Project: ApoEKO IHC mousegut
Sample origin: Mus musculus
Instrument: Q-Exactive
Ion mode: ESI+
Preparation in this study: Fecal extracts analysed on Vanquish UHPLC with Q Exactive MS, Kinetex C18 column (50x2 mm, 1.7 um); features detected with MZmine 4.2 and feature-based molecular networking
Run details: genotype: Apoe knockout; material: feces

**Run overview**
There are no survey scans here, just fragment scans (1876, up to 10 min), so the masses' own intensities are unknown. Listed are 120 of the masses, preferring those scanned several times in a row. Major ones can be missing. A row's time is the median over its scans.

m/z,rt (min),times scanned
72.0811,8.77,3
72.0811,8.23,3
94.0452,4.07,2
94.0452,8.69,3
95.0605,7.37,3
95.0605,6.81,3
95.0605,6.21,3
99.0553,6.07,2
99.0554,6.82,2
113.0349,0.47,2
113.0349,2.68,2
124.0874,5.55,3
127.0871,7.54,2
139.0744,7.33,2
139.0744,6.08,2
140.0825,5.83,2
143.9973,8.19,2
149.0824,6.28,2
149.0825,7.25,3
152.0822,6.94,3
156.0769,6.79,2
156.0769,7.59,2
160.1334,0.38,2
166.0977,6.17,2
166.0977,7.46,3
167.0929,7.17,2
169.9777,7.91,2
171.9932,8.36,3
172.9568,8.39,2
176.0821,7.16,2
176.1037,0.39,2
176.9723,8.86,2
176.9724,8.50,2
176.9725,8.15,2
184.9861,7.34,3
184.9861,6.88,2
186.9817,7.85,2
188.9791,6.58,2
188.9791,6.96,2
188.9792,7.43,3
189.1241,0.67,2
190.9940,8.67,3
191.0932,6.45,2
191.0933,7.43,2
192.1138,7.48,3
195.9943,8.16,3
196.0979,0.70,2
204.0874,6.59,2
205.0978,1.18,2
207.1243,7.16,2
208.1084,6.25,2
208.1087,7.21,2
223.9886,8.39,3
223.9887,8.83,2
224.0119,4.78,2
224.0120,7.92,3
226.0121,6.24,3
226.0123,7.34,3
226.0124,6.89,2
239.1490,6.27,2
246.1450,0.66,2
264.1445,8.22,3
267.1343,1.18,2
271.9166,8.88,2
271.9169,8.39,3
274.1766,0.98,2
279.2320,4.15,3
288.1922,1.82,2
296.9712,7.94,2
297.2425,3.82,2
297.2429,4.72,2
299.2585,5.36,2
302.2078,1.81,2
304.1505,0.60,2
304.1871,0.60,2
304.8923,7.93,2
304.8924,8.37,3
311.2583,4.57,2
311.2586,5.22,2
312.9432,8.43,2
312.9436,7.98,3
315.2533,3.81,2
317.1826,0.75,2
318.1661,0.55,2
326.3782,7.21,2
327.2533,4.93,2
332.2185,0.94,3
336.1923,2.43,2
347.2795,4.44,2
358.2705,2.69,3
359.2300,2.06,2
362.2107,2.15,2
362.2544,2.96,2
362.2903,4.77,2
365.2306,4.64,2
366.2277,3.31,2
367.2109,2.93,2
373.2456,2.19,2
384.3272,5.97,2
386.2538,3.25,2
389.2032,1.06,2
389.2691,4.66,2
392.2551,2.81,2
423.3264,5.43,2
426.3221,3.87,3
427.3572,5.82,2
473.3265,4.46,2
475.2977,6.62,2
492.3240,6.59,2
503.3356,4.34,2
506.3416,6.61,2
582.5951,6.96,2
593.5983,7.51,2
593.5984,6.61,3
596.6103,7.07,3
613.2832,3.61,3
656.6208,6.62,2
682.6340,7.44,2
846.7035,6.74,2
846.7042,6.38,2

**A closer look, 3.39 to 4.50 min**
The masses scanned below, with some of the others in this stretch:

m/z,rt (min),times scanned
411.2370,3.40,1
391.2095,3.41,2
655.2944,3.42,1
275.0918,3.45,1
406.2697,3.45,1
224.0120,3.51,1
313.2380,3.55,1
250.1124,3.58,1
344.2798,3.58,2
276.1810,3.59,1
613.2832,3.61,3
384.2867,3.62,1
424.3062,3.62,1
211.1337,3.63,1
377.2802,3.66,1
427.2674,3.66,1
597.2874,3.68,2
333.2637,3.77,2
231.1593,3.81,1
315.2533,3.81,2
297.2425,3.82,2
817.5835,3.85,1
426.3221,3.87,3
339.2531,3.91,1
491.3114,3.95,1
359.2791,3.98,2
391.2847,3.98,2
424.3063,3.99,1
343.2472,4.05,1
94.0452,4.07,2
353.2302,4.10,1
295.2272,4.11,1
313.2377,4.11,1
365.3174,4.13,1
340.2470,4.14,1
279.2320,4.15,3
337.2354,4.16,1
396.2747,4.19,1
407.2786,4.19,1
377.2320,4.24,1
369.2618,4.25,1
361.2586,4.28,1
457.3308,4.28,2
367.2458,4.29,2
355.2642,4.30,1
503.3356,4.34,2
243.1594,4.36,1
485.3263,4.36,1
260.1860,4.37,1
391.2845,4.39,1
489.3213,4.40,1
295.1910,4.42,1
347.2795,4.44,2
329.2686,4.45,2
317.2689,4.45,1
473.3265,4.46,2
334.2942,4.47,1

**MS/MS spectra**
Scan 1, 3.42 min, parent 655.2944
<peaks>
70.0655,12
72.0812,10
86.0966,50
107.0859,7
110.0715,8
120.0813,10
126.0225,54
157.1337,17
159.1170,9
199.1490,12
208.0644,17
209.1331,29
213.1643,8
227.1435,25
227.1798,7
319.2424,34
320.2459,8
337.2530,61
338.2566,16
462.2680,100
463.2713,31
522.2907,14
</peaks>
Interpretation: C28H51N2O11S2+; most likely C28H47NO11S2 as [M+NH4]+. No structure assigned. Confidence 0.73.
Assigned peaks: 70.0655 = C4H8N+; 72.0812 = C4H10N+; 86.0966 = C5H12N+; 107.0859 = C8H11+; 120.0813 = C8H10N+; 126.0225 = C2H8NO3S+; 157.1337 = C8H17N2O+; 159.1170 = C12H15+; 199.1490 = C15H19+; 208.0644 = C7H14NO4S+; 213.1643 = C16H21+; 227.1435 = C16H19O+; 227.1798 = C17H23+; 462.2680 = C26H40NO4S+; 522.2907 = C24H44NO11+ (loss of C4H7NS2)

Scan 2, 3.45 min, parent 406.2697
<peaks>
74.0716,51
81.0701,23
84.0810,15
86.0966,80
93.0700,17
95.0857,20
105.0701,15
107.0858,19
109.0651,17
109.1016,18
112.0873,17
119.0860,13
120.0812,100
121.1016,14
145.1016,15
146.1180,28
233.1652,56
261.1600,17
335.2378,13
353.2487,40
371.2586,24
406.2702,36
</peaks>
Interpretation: Ion formula probably C22H36N3O4+. Confidence 0.67.
Assigned peaks: 81.0701 = C6H9+; 84.0810 = C5H10N+; 86.0966 = C5H12N+; 93.0700 = C7H9+; 95.0857 = C7H11+; 105.0701 = C8H9+; 107.0858 = C8H11+; 109.0651 = C7H9O+; 109.1016 = C8H13+; 112.0873 = C5H10N3+; 119.0860 = C9H11+; 120.0812 = C8H10N+; 121.1016 = C9H13+; 145.1016 = C11H13+; 146.1180 = C7H16NO2+; 233.1652 = C14H21N2O+ (loss of C8H15NO3); 261.1600 = C15H21N2O2+ (loss of C7H15NO2); 371.2586 = C22H33N3O2+•; 406.2702 = C22H36N3O4+ (precursor)

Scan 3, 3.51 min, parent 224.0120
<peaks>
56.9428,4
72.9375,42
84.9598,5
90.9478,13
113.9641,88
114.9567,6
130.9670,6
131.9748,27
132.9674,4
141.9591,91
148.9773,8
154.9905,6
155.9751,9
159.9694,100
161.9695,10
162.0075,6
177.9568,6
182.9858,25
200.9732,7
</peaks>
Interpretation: Likely inorganic or metal-containing ion. Confidence 0.80.

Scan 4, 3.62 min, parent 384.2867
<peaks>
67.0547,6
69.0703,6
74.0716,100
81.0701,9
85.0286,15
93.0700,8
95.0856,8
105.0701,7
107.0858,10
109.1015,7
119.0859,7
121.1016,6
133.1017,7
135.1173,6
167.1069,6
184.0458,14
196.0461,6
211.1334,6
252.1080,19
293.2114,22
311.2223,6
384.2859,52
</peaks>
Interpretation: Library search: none. Ranked ion formulas (unconfirmed): C20H38N3O4+, score 0.19. Low-mass fragments fit 135.1173 C10H15+, 133.1017 C10H13+, 121.1016 C9H13+, 119.0859 C9H11+, 109.1015 C8H13+, 107.0858 C8H11+, 105.0701 C8H9+, 95.0856 C7H11+, 93.0700 C7H9+, 85.0286 C4H5O2+, 81.0701 C6H9+, 74.0716 C2H8N3+, 69.0703 C5H9+, 67.0547 C5H7+.

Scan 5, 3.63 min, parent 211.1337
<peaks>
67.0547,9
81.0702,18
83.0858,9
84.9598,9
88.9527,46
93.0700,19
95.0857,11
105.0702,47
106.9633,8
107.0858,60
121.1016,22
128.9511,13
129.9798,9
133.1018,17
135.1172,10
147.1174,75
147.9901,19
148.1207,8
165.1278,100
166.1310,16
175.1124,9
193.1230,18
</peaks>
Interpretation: C12H19O3+; most likely C12H18O3 as [M+H]+. No structure assigned. Confidence 0.74.
Assigned peaks: 67.0547 = C5H7+ (loss of C7H12O3); 81.0702 = C6H9+ (loss of C6H10O3); 83.0858 = C6H11+ (loss of C6H8O3); 93.0700 = C7H9+ (loss of C5H10O3); 95.0857 = C7H11+ (loss of C5H8O3); 105.0702 = C8H9+ (loss of C4H10O3); 107.0858 = C8H11+ (loss of C4H8O3); 121.1016 = C9H13+ (loss of C3H6O3); 133.1018 = C10H13+ (loss of C2H6O3); 135.1172 = C10H15+ (loss of C2H4O3); 147.1174 = C11H15+ (loss of CH2O2 + H2O); 165.1278 = C11H17O+ (loss of CH2O2); 175.1124 = C12H15O+ (loss of 2 H2O); 193.1230 = C12H17O2+ (loss of H2O)

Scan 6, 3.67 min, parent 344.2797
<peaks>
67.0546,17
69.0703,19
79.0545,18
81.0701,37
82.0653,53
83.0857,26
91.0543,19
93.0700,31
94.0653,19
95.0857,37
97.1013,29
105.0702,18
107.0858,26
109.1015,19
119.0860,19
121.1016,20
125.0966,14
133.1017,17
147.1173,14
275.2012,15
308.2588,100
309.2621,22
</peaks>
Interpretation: Composition C19H38NO4+; not identified further. Confidence 0.98.
Assigned peaks: 67.0546 = C5H7+; 69.0703 = C5H9+; 79.0545 = C6H7+; 81.0701 = C6H9+; 82.0653 = C5H8N+; 83.0857 = C6H11+; 91.0543 = C7H7+; 93.0700 = C7H9+; 94.0653 = C6H8N+; 95.0857 = C7H11+; 97.1013 = C7H13+; 105.0702 = C8H9+; 107.0858 = C8H11+; 109.1015 = C8H13+; 119.0860 = C9H11+; 121.1016 = C9H13+; 125.0966 = C8H13O+; 133.1017 = C10H13+; 147.1173 = C11H15+; 308.2588 = C19H34NO2+ (loss of 2 H2O)

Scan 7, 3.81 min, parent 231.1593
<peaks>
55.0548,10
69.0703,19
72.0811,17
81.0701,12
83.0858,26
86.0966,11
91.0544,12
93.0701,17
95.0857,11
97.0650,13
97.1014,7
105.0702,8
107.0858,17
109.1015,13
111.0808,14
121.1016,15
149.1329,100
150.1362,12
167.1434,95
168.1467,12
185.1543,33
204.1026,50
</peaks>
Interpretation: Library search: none. Formula: undetermined. Precursor loses CH2O2 to 185.1543, CH2O2 + H2O to 167.1434. Low-mass fragments fit 167.1434 C11H19O+, 111.0808 C7H11O+, 109.1015 C8H13+, 97.1014 C7H13+, 97.0650 C6H9O+, 95.0857 C7H11+, 86.0966 C5H12N+, 83.0858 C6H11+, 81.0701 C6H9+, 72.0811 C4H10N+, 69.0703 C5H9+, 55.0548 C4H7+.

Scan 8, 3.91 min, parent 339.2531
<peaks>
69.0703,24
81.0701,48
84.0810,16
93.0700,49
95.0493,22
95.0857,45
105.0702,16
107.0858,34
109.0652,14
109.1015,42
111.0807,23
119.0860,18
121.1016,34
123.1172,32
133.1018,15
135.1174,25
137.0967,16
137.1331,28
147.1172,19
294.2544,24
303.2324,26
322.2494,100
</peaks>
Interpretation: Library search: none. Formula: undetermined. Precursor loses 2 H2O to 303.2324. Low-mass fragments fit 147.1172 C11H15+, 137.1331 C10H17+, 137.0967 C9H13O+, 135.1174 C10H15+, 133.1018 C10H13+, 123.1172 C9H15+, 121.1016 C9H13+, 119.0860 C9H11+, 111.0807 C7H11O+, 109.1015 C8H13+, 109.0652 C7H9O+, 107.0858 C8H11+, 105.0702 C8H9+, 95.0857 C7H11+, 95.0493 C6H7O+, 93.0700 C7H9+, 84.0810 C5H10N+, 81.0701 C6H9+, 69.0703 C5H9+.

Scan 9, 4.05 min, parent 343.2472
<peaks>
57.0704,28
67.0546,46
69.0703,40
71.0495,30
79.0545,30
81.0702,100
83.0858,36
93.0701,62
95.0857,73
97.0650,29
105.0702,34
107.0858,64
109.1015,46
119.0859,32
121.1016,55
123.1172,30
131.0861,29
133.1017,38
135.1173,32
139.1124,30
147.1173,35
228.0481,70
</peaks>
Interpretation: C19H35O5+; most likely C19H34O5 as [M+H]+. No structure assigned. Confidence 0.82.
Assigned peaks: 57.0704 = C4H9+; 67.0546 = C5H7+; 69.0703 = C5H9+; 71.0495 = C4H7O+; 79.0545 = C6H7+; 81.0702 = C6H9+; 83.0858 = C6H11+; 93.0701 = C7H9+; 95.0857 = C7H11+; 97.0650 = C6H9O+; 105.0702 = C8H9+; 107.0858 = C8H11+; 109.1015 = C8H13+; 119.0859 = C9H11+; 121.1016 = C9H13+; 123.1172 = C9H15+; 131.0861 = C10H11+; 133.1017 = C10H13+; 135.1173 = C10H15+; 139.1124 = C9H15O+; 147.1173 = C11H15+

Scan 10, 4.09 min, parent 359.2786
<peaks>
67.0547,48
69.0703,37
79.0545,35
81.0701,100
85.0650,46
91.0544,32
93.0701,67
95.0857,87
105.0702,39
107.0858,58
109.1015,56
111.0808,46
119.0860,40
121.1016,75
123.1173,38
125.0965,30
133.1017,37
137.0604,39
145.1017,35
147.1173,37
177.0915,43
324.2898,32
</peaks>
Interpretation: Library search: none. Formula: undetermined. Low-mass fragments fit 147.1173 C11H15+, 145.1017 C11H13+, 137.0604 C8H9O2+, 133.1017 C10H13+, 125.0965 C8H13O+, 123.1173 C9H15+, 121.1016 C9H13+, 119.0860 C9H11+, 111.0808 C7H11O+, 109.1015 C8H13+, 107.0858 C8H11+, 105.0702 C8H9+, 95.0857 C7H11+, 93.0701 C7H9+, 91.0544 C7H7+, 85.0650 C5H9O+, 81.0701 C6H9+, 79.0545 C6H7+, 69.0703 C5H9+, 67.0547 C5H7+.

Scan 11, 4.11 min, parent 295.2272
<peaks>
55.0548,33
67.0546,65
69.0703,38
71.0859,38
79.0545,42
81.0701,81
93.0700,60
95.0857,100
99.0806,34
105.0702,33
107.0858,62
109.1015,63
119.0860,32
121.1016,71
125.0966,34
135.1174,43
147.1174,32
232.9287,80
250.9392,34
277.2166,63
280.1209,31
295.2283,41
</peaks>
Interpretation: C18H31O3+; most likely C18H30O3 as [M+H]+. No structure assigned. Confidence 0.78.
Assigned peaks: 55.0548 = C4H7+; 67.0546 = C5H7+; 69.0703 = C5H9+; 71.0859 = C5H11+; 79.0545 = C6H7+; 81.0701 = C6H9+; 93.0700 = C7H9+; 95.0857 = C7H11+; 99.0806 = C6H11O+ (loss of C12H20O2); 105.0702 = C8H9+ (loss of C10H22O3); 107.0858 = C8H11+ (loss of C10H20O3); 109.1015 = C8H13+ (loss of C10H18O3); 119.0860 = C9H11+ (loss of C9H20O3); 121.1016 = C9H13+ (loss of C9H18O3); 125.0966 = C8H13O+ (loss of C10H18O2); 135.1174 = C10H15+ (loss of C8H16O3); 147.1174 = C11H15+ (loss of C7H16O3); 277.2166 = C18H29O2+ (loss of H2O); 295.2283 = C18H31O3+ (precursor)

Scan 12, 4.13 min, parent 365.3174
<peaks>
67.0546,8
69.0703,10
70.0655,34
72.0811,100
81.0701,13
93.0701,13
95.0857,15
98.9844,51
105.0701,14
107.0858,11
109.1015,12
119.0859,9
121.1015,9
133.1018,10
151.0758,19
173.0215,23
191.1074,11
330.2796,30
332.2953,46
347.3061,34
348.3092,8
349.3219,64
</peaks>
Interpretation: Tentatively the lipid FA 18:3;O amide of putrescine (C22H40N2O2, [M+H]+). Confidence 0.52.
Assigned peaks: 67.0546 = C5H7+; 69.0703 = C5H9+; 70.0655 = C4H8N+; 72.0811 = C4H10N+; 81.0701 = C6H9+; 93.0701 = C7H9+; 95.0857 = C7H11+; 105.0701 = C8H9+; 107.0858 = C8H11+; 109.1015 = C8H13+; 119.0859 = C9H11+; 121.1015 = C9H13+; 133.1018 = C10H13+; 151.0758 = C9H11O2+; 191.1074 = C12H15O2+; 330.2796 = C22H36NO+ (loss of H2O + NH3); 347.3061 = C22H39N2O+ (loss of H2O)

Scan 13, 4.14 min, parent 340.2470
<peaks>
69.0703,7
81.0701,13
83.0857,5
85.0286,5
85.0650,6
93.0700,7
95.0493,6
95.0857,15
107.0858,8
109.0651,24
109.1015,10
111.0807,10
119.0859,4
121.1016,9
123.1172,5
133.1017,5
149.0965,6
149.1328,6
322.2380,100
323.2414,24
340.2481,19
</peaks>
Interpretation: C19H34NO4+; most likely C19H33NO4 as [M+H]+. No structure assigned. Confidence 0.90.
Assigned peaks: 69.0703 = C5H9+; 81.0701 = C6H9+; 83.0857 = C6H11+; 85.0286 = C4H5O2+; 85.0650 = C5H9O+; 93.0700 = C7H9+; 95.0493 = C6H7O+; 95.0857 = C7H11+; 107.0858 = C8H11+; 109.0651 = C7H9O+; 109.1015 = C8H13+; 111.0807 = C7H11O+; 119.0859 = C9H11+; 121.1016 = C9H13+; 123.1172 = C9H15+; 133.1017 = C10H13+; 149.0965 = C10H13O+ (loss of C9H21NO3); 149.1328 = C11H17+ (loss of C8H17NO4); 322.2380 = C19H32NO3+ (loss of H2O); 340.2481 = C19H34NO4+ (precursor)

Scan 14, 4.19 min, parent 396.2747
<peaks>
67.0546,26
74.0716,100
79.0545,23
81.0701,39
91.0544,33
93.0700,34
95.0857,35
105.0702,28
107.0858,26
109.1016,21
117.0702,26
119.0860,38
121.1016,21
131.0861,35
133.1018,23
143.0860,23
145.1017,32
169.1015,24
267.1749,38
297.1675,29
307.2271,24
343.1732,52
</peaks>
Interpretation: C22H38NO5+; most likely C22H34O5 as [M+NH4]+. No structure assigned. Confidence 0.91.
Assigned peaks: 67.0546 = C5H7+; 79.0545 = C6H7+; 81.0701 = C6H9+; 91.0544 = C7H7+; 93.0700 = C7H9+; 95.0857 = C7H11+; 105.0702 = C8H9+; 107.0858 = C8H11+; 109.1016 = C8H13+; 117.0702 = C9H9+; 119.0860 = C9H11+; 121.1016 = C9H13+; 131.0861 = C10H11+; 133.1018 = C10H13+; 143.0860 = C11H11+; 145.1017 = C11H13+; 169.1015 = C13H13+; 267.1749 = C19H23O+; 307.2271 = C19H31O3+ (loss of C3H7NO2)

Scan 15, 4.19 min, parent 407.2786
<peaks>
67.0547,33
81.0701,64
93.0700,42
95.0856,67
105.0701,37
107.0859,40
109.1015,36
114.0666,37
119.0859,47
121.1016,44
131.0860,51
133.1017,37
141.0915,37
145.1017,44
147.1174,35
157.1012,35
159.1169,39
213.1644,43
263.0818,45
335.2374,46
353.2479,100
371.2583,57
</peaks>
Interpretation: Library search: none. Formula: undetermined. Precursor loses 2 H2O to 371.2583, 3 H2O to 353.2479. Low-mass fragments fit 159.1169 C12H15+, 157.1012 C12H13+, 147.1174 C11H15+, 145.1017 C11H13+, 141.0915 C8H13O2+, 133.1017 C10H13+, 131.0860 C10H11+, 121.1016 C9H13+, 119.0859 C9H11+, 114.0666 C4H8N3O+, 109.1015 C8H13+, 107.0859 C8H11+, 105.0701 C8H9+, 95.0856 C7H11+, 93.0700 C7H9+, 81.0701 C6H9+, 67.0547 C5H7+.

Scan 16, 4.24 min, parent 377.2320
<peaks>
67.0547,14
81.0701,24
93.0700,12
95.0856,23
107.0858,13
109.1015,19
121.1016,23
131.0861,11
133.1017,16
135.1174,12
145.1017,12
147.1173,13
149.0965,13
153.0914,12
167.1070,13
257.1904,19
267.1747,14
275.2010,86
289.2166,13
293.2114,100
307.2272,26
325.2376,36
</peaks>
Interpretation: Ion formula probably C22H33O5+. Confidence 0.56.
Assigned peaks: 67.0547 = C5H7+; 81.0701 = C6H9+; 93.0700 = C7H9+; 95.0856 = C7H11+; 107.0858 = C8H11+; 109.1015 = C8H13+; 121.1016 = C9H13+; 131.0861 = C10H11+; 133.1017 = C10H13+; 135.1174 = C10H15+; 145.1017 = C11H13+; 147.1173 = C11H15+; 149.0965 = C10H13O+; 153.0914 = C9H13O2+; 167.1070 = C10H15O2+; 257.1904 = C18H25O+ (loss of C4H8O4); 267.1747 = C19H23O+; 275.2010 = C18H27O2+ (loss of C4H6O3); 289.2166 = C19H29O2+ (loss of C3H4O3); 293.2114 = C18H29O3+ (loss of C4H4O2); 307.2272 = C19H31O3+ (loss of C3H2O2)

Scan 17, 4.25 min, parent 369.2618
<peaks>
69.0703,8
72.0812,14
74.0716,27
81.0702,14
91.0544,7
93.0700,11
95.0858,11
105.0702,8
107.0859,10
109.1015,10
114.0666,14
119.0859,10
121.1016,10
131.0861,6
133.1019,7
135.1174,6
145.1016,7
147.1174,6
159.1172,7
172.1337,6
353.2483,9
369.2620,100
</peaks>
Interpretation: C19H38NaO5+; most likely C19H38O5 as [M+Na]+. No structure assigned. This ion alone may not settle the call. Confidence 0.87.
Assigned peaks: 69.0703 = C5H9+; 81.0702 = C6H9+; 91.0544 = C7H7+; 93.0700 = C7H9+; 95.0858 = C7H11+; 105.0702 = C8H9+; 107.0859 = C8H11+; 109.1015 = C8H13+; 119.0859 = C9H11+; 121.1016 = C9H13+; 131.0861 = C10H11+; 133.1019 = C10H13+; 135.1174 = C10H15+; 145.1016 = C11H13+; 147.1174 = C11H15+; 159.1172 = C12H15+; 369.2620 = C19H38NaO5+ (precursor)

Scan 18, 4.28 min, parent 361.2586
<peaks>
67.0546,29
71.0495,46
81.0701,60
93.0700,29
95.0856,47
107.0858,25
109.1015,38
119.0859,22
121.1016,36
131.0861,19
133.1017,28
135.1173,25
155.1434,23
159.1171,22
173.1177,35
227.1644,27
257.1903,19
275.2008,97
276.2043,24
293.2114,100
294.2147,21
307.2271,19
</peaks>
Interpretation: Tentatively the lipid FA 18:1;O4 methyl ester (C19H36O6, [M+H]+). Confidence 0.58.
Assigned peaks: 67.0546 = C5H7+; 71.0495 = C4H7O+; 81.0701 = C6H9+; 93.0700 = C7H9+; 95.0856 = C7H11+; 107.0858 = C8H11+; 109.1015 = C8H13+; 119.0859 = C9H11+; 121.1016 = C9H13+; 131.0861 = C10H11+; 133.1017 = C10H13+; 135.1173 = C10H15+; 155.1434 = C10H19O+; 159.1171 = C12H15+; 173.1177 = C9H17O3+ (loss of C10H20O3); 227.1644 = C13H23O3+ (loss of C6H14O3); 257.1903 = C18H25O+; 275.2008 = C18H27O2+; 293.2114 = C18H29O3+; 307.2271 = C19H31O3+ (loss of 3 H2O)

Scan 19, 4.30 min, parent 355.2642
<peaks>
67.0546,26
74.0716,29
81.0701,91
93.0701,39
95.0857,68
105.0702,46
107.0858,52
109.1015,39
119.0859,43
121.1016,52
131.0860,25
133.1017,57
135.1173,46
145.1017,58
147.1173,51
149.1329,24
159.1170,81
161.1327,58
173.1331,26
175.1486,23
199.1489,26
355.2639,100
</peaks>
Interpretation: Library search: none. Formula: undetermined. Low-mass fragments fit 173.1331 C13H17+, 161.1327 C12H17+, 159.1170 C12H15+, 149.1329 C11H17+, 147.1173 C11H15+, 145.1017 C11H13+, 135.1173 C10H15+, 133.1017 C10H13+, 131.0860 C10H11+, 121.1016 C9H13+, 119.0859 C9H11+, 109.1015 C8H13+, 107.0858 C8H11+, 105.0702 C8H9+, 95.0857 C7H11+, 93.0701 C7H9+, 81.0701 C6H9+, 74.0716 C2H8N3+, 67.0546 C5H7+.

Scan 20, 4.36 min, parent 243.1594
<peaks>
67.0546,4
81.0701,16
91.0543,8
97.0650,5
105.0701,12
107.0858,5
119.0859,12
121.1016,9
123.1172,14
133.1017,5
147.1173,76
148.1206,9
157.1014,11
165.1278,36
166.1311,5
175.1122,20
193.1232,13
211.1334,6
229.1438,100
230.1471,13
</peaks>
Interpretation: Tentatively the lipid FA 12:2;O2 methyl ester (C13H22O4, [M+H]+). Confidence 0.55.
Assigned peaks: 67.0546 = C5H7+ (loss of C8H16O4); 81.0701 = C6H9+ (loss of C7H14O4); 91.0543 = C7H7+; 97.0650 = C6H9O+ (loss of C7H14O3); 105.0701 = C8H9+; 107.0858 = C8H11+ (loss of C5H12O4); 119.0859 = C9H11+; 121.1016 = C9H13+ (loss of C4H10O4); 123.1172 = C9H15+ (loss of C4H8O4); 133.1017 = C10H13+; 147.1173 = C11H15+; 157.1014 = C12H13+; 165.1278 = C11H17O+ (loss of C2H6O3); 175.1122 = C12H15O+; 193.1232 = C12H17O2+; 211.1334 = C12H19O3+ (loss of CH4O); 229.1438 = C12H21O4+ (loss of CH2)

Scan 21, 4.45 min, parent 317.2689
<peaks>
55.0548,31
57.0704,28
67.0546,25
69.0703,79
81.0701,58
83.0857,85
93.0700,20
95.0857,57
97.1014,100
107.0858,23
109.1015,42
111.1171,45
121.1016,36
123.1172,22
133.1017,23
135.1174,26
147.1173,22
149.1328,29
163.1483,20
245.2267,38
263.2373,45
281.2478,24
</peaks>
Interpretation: [M+H]+ of C18H36O4; probably 9,10-Dihydroxystearic acid, CCCCCCCCC(O)C(O)CCCCCCCC(=O)O or a near isomer. Confidence 0.84.
Assigned peaks: 55.0548 = C4H7+; 57.0704 = C4H9+; 67.0546 = C5H7+; 69.0703 = C5H9+; 81.0701 = C6H9+; 83.0857 = C6H11+; 93.0700 = C7H9+; 95.0857 = C7H11+; 97.1014 = C7H13+; 107.0858 = C8H11+; 109.1015 = C8H13+; 111.1171 = C8H15+; 121.1016 = C9H13+; 123.1172 = C9H15+; 133.1017 = C10H13+; 135.1174 = C10H15+; 147.1173 = C11H15+; 149.1328 = C11H17+; 163.1483 = C12H19+; 245.2267 = C18H29+; 263.2373 = C18H31O+ (loss of 3 H2O); 281.2478 = C18H33O2+ (loss of 2 H2O)

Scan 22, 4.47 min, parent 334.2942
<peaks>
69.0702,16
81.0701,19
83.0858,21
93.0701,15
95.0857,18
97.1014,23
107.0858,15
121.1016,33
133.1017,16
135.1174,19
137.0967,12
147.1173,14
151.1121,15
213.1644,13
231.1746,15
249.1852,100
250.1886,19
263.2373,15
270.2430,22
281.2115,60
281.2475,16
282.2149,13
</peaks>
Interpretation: Appears at about the same time as scan 21, and together they fit one molecule, C18H36O4, as [M+H]+ there and [M+NH4]+ here. So this ion is probably C18H40NO4+.
Assigned peaks: 69.0702 = C5H9+; 81.0701 = C6H9+; 83.0858 = C6H11+; 93.0701 = C7H9+; 95.0857 = C7H11+; 97.1014 = C7H13+; 107.0858 = C8H11+; 121.1016 = C9H13+; 133.1017 = C10H13+; 135.1174 = C10H15+; 137.0967 = C9H13O+; 147.1173 = C11H15+; 151.1121 = C10H15O+; 263.2373 = C18H31O+; 270.2430 = C16H32NO2+; 281.2475 = C18H33O2+ (loss of 2 H2O + NH3)

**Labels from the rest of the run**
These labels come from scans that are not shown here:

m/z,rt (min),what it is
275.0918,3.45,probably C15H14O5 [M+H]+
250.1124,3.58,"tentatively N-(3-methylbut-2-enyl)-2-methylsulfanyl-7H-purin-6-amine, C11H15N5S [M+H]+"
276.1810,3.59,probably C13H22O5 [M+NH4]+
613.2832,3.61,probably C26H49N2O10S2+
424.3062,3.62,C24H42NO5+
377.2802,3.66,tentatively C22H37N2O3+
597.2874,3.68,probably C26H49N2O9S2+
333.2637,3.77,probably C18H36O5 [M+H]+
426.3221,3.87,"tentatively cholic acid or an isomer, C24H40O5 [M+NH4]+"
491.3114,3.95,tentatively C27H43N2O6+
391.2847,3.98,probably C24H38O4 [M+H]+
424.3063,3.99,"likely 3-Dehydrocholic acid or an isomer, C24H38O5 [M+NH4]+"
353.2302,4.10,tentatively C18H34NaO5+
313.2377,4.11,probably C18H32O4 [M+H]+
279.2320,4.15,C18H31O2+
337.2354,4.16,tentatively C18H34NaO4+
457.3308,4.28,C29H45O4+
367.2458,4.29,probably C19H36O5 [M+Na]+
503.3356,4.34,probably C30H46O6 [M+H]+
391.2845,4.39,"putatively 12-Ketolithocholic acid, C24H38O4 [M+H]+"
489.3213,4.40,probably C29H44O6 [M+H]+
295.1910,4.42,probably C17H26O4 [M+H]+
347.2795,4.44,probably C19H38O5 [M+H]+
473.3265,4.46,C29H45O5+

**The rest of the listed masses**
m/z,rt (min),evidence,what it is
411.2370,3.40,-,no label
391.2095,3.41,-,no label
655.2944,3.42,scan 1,probably C28H47NO11S2 [M+NH4]+
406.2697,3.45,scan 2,tentatively C22H36N3O4+
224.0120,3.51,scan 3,probably an inorganic or metal-containing ion
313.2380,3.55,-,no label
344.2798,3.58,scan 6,C19H38NO4+
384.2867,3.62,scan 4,no label
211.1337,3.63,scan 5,probably C12H18O3 [M+H]+
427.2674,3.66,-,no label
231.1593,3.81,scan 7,no label
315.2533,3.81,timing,probably [M+H-H2O]+ of the molecule that gives 333.2637 (C18H36O5)
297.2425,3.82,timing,probably [M+H-2H2O]+ of the molecule that gives 333.2637 (C18H36O5)
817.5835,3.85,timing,probably [2M+H]+ of the molecule that gives 426.3221 (tentatively cholic acid or an isomer)
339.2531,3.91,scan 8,no label
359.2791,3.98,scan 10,no label
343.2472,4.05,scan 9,probably C19H34O5 [M+H]+
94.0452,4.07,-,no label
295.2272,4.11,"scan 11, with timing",probably [M+H-H2O]+ of the molecule that gives 313.2377 (C18H32O4)
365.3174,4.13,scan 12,"tentatively FA 18:3;O amide of putrescine, C22H40N2O2 [M+H]+"
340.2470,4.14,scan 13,probably C19H33NO4 [M+H]+
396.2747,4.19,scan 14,probably C22H34O5 [M+NH4]+
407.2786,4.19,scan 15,no label
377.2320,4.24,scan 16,tentatively C22H33O5+
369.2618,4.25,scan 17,probably C19H38O5 [M+Na]+
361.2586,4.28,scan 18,"tentatively FA 18:1;O4 methyl ester, C19H36O6 [M+H]+"
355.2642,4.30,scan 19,no label
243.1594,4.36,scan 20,"tentatively FA 12:2;O2 methyl ester, C13H22O4 [M+H]+"
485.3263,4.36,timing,probably [M+H-H2O]+ of the molecule that gives 503.3356 (C30H46O6)
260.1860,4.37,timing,probably [M+NH4]+ of the molecule that gives 243.1594 (tentatively FA 12:2;O2 methyl ester)
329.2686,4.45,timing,probably [M+H-H2O]+ of the molecule that gives 347.2795 (C19H38O5)
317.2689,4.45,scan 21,"likely 9,10-Dihydroxystearic acid or an isomer, C18H36O4 [M+H]+"
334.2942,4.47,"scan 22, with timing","probably [M+NH4]+ of the molecule that gives 317.2689 (likely 9,10-Dihydroxystearic acid or an isomer)"

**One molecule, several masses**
- At 3.77 min, 3 masses probably come from one molecule, C18H36O5: 333.2637 [M+H]+, 315.2533 [M+H-H2O]+ and 297.2425 [M+H-2H2O]+.
- At 3.87 min, 2 masses probably come from one molecule, tentatively cholic acid or an isomer (C24H40O5): 426.3221 [M+NH4]+ and 817.5835 [2M+H]+.
- At 4.11 min, 2 masses probably come from one molecule, C18H32O4: 313.2377 [M+H]+ and 295.2272 [M+H-H2O]+.
- At 4.34 min, 2 masses probably come from one molecule, C30H46O6: 503.3356 [M+H]+ and 485.3263 [M+H-H2O]+.
- At 4.36 min, 2 masses probably come from one molecule, tentatively FA 12:2;O2 methyl ester (C13H22O4): 243.1594 [M+H]+ and 260.1860 [M+NH4]+.
- At 4.44 min, 2 masses probably come from one molecule, C19H38O5: 347.2795 [M+H]+ and 329.2686 [M+H-H2O]+.
- At 4.45 min, 2 masses probably come from one molecule, likely 9,10-Dihydroxystearic acid or an isomer (C18H36O4): 317.2689 [M+H]+ and 334.2942 [M+NH4]+.